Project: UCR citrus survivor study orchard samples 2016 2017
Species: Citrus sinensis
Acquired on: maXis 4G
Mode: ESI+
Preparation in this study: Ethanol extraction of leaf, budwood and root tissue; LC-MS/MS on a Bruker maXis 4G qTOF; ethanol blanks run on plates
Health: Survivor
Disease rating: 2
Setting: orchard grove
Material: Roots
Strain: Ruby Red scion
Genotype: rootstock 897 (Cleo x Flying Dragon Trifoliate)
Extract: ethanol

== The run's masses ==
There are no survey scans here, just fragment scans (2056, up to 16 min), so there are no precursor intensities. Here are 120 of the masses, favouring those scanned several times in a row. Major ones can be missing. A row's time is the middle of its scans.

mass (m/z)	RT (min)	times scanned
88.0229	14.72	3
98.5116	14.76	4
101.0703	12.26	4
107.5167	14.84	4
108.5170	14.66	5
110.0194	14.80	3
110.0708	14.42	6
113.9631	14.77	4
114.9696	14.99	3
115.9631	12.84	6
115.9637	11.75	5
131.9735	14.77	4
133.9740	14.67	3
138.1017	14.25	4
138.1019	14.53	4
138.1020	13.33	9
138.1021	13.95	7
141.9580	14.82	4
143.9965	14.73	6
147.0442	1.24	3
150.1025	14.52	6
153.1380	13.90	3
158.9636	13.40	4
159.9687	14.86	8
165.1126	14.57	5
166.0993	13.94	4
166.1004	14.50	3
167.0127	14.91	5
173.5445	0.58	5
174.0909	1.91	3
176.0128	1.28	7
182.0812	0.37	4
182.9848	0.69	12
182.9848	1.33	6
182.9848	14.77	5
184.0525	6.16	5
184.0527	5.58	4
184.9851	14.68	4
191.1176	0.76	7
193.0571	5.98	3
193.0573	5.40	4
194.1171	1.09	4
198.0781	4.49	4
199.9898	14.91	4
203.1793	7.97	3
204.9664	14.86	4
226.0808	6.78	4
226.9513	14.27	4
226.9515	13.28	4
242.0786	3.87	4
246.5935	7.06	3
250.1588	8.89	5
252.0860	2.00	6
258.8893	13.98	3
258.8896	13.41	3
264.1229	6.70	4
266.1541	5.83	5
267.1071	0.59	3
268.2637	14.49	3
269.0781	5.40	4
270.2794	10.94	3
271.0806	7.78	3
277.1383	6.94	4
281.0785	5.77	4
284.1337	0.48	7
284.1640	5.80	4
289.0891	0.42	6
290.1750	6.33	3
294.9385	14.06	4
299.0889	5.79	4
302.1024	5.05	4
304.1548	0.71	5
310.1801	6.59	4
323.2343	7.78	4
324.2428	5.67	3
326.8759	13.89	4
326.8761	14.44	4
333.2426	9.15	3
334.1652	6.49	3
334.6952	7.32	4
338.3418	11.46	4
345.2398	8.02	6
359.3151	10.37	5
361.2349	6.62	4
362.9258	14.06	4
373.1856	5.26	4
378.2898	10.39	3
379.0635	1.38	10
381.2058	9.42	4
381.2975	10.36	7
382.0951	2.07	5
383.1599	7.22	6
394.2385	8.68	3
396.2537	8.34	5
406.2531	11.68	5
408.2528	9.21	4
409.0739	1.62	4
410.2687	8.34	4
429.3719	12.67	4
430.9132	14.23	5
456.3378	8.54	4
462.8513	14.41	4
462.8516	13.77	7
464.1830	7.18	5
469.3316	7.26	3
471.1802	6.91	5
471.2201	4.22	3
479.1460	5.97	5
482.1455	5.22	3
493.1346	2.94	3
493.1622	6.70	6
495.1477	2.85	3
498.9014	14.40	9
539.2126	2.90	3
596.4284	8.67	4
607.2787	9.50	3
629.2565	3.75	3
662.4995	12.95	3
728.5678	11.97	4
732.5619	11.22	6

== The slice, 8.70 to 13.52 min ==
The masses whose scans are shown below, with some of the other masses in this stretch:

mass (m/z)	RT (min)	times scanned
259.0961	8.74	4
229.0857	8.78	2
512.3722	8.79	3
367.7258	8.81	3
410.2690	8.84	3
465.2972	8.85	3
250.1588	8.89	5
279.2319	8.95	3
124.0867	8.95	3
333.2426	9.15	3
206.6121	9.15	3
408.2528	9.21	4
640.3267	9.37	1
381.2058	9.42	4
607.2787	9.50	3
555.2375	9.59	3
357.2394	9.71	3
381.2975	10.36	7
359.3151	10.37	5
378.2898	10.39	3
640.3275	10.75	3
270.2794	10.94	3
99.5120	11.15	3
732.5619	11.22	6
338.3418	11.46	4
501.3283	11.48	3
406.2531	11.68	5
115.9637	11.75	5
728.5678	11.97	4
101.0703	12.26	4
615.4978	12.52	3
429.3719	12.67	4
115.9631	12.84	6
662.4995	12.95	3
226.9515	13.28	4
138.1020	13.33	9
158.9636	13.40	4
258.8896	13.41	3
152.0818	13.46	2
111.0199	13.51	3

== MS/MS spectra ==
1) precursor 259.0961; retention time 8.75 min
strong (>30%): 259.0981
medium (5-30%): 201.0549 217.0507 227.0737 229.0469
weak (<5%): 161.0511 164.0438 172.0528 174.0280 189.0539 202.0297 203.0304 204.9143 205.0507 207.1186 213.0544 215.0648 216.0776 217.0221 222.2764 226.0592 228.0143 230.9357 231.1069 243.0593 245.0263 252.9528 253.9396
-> Tentatively Xanthoxyletin, COc1c2c(cc3oc(=O)ccc13)OC(C)(C)C=C2 or a related isomer (C15H14O4, [M+H]+).
Peak assignments:
- 259.0981 = C15H15O4+ precursor
- 229.0469 = C13H9O4+
- 217.0507 = C12H9O4+
- 213.0544 = C13H9O3+
- 205.0507 = C11H9O4+
- 201.0549 = C12H9O3+
- 189.0539 = C11H9O3+
Candidates for C15H14O4 [M+H]+, with the chance of each:
- Xanthoxyletin, COc1c2c(cc3oc(=O)ccc13)OC(C)(C)C=C2 (0.11)
- Alloxanthoxyletin, COc1cc2oc(=O)ccc2c2c1C=CC(C)(C)O2 (0.11)
- 4-methoxy-8,8-dimethylpyrano[2,3-f]chromen-2-one, COc1cc(=O)oc2c3c(ccc12)OC(C)(C)C=C3 (0.07)
- 5-Methoxyseselin, COc1cc2c(c3oc(=O)ccc13)C=CC(C)(C)O2 (0.06)
- Luvangetin, COc1c2c(cc3ccc(=O)oc13)C=CC(C)(C)O2 (0.04)
- not listed (0.61)

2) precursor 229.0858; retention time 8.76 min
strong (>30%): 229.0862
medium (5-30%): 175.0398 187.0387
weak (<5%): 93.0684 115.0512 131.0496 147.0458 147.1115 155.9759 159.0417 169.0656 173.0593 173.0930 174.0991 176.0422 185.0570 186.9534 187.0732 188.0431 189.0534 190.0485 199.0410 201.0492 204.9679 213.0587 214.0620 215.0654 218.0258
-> Likely formula C14H12O3 ([M+H]+, ion C14H13O3+). Class: Coumarins and derivatives. A better scan would help confirm this.
Peak assignments:
- 229.0862 = C14H13O3+ precursor
- 189.0534 = C11H9O3+
- 187.0732 = C12H11O2+
- 187.0387 = C11H7O3+
- 175.0398 = C10H7O3+
- 173.0593 = C11H9O2+
- 169.0656 = C12H9O+
- 131.0496 = C9H7O+
- 93.0684 = C7H9+
Candidates for C14H12O3 [M+H]+, with the chance of each:
- Seselin, CC1(C)C=Cc2c(ccc3ccc(=O)oc23)O1 (0.08)
- angenomalin, C=C(C)C1Cc2c(ccc3ccc(=O)oc23)O1 (0.07)
- not listed (0.85)

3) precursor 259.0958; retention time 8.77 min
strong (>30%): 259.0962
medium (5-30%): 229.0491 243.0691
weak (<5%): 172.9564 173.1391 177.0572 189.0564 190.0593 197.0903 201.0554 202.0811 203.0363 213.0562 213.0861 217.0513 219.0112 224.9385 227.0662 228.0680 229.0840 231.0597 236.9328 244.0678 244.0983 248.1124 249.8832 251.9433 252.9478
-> Likely formula C15H14O4 ([M+H]+, ion C15H15O4+).

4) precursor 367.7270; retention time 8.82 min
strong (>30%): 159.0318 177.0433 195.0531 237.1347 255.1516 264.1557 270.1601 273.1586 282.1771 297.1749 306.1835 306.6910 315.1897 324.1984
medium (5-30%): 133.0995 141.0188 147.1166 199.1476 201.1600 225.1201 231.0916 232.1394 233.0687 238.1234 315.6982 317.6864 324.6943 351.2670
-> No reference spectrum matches. Formula: undetermined. Fragments with one fitting formula: 147.1166 C11H15+.

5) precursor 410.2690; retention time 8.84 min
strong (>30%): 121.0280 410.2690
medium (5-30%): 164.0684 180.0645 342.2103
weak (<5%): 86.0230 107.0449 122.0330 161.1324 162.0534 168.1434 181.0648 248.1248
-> Tentative composition C26H36NO3+.
Peak assignments:
- 410.2690 = C26H36NO3+ precursor
- 180.0645 = C9H10NO3+
- 121.0280 = C7H5O2+

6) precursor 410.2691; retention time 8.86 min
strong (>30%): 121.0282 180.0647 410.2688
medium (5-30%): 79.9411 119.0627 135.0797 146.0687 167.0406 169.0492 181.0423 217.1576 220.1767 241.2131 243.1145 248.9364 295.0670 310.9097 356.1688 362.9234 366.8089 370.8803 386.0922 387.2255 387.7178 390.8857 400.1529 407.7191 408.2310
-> Tentative composition C26H36NO3+. A better scan would help confirm this.

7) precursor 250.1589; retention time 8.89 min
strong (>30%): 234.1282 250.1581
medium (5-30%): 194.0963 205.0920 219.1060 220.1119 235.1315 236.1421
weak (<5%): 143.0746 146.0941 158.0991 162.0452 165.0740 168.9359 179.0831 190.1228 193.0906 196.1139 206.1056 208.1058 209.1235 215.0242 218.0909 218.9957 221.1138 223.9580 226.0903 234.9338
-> Likely formula C18H19N ([M+H]+, ion C18H20N+).
Peak assignments:
- 250.1581 = C18H20N+ precursor
- 236.1421 = C17H18N+
- 234.1282 = C17H16N+
- 220.1119 = C16H14N+
- 194.0963 = C14H12N+
Candidates, with the chance of each:
- 2,2,4-trimethyl-6-phenyl-1H-quinoline, CC1=CC(C)(C)Nc2ccc(-c3ccccc3)cc21 as [M+H]+ (0.09)
- 1,2,3-trimethyl-1-prop-2-enylbenzo[e]indol-3-ium, C=CCC1(C)C(C)=[N+](C)c2ccc3ccccc3c21 as [M]+ (0.09)
- 7,11a-dimethyl-10,11-dihydro-9H-benzo[c]carbazole, CN1C2=CCCCC2(C)c2c1ccc1ccccc21 as [M+H]+ (0.08)
- not listed (0.74)

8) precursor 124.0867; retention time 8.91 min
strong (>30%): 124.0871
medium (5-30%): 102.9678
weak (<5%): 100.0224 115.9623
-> The ion is C6H10N3+. A better scan would help confirm this.

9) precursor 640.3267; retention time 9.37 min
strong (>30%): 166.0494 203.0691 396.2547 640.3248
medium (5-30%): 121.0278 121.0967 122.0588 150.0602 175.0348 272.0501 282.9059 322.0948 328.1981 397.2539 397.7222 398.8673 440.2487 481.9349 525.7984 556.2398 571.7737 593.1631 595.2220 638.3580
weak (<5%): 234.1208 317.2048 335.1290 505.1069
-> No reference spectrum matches. Tentative formulas, best first: C32H51NO10P+ 0.15.

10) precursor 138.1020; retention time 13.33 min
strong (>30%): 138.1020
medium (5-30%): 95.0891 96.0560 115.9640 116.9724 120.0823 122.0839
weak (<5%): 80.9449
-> Tentatively Isaxonine, CC(C)Nc1ncccn1 (C7H11N3, [M+H]+).

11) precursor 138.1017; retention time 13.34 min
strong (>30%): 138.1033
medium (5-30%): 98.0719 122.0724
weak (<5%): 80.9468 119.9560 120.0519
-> Tentative composition C7H12N3+.

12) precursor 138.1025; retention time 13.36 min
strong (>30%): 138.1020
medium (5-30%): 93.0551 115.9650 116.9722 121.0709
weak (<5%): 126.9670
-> Likely formula C7H11N3 ([M+H]+, ion C7H12N3+).

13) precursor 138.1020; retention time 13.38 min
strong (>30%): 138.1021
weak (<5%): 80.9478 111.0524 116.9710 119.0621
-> Tentative composition C7H12N3+. A better scan would help confirm this.

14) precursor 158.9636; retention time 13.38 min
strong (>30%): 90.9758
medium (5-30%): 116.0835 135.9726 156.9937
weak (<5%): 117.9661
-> Reads as salt cluster ion. A better scan would help confirm this.

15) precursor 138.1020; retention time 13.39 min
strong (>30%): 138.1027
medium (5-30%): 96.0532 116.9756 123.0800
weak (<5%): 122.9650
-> Tentative composition C7H12N3+.

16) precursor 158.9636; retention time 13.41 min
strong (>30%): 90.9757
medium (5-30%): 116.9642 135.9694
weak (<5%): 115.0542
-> Reads as salt cluster ion. A better scan would help confirm this.

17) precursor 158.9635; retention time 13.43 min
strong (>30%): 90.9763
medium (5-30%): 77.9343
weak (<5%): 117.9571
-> Reads as salt cluster ion. A better scan would help confirm this.

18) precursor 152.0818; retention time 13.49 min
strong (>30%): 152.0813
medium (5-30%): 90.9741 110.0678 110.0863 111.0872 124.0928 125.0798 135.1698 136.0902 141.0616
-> The ion is C7H10N3O+. A better scan would help confirm this.

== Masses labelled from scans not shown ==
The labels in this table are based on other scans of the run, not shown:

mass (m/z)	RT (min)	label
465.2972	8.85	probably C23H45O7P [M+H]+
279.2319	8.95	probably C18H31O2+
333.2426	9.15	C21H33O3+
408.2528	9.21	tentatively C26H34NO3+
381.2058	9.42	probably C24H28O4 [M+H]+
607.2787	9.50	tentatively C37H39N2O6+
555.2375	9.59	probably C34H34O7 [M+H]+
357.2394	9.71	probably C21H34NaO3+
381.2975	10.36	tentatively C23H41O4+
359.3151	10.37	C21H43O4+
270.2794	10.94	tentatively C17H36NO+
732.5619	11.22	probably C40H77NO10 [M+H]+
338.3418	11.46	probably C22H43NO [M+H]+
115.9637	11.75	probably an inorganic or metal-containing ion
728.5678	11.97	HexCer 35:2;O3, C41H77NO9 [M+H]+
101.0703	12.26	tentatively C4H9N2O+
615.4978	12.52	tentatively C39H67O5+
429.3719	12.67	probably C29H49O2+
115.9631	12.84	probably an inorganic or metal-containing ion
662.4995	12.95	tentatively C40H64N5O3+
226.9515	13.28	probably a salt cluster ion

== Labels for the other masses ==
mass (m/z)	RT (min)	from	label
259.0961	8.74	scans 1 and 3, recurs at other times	tentatively Xanthoxyletin or an isomer, C15H14O4 [M+H]+ (perhaps background, or a peak's tail)
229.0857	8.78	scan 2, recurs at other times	probably C14H12O3 [M+H]+ (perhaps background, or a peak's tail)
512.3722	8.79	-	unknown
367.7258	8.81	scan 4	unknown
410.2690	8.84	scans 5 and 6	tentatively C26H36NO3+
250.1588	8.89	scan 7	probably C18H19N [M+H]+
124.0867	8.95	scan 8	probably C6H10N3+
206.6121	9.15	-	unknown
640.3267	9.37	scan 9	unknown
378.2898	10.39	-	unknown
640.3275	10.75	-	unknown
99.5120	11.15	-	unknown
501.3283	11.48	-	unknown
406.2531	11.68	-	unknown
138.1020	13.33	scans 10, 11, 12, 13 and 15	tentatively Isaxonine, C7H11N3 [M+H]+
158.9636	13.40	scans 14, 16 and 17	probably a salt cluster ion
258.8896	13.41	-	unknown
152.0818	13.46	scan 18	probably C7H10N3O+
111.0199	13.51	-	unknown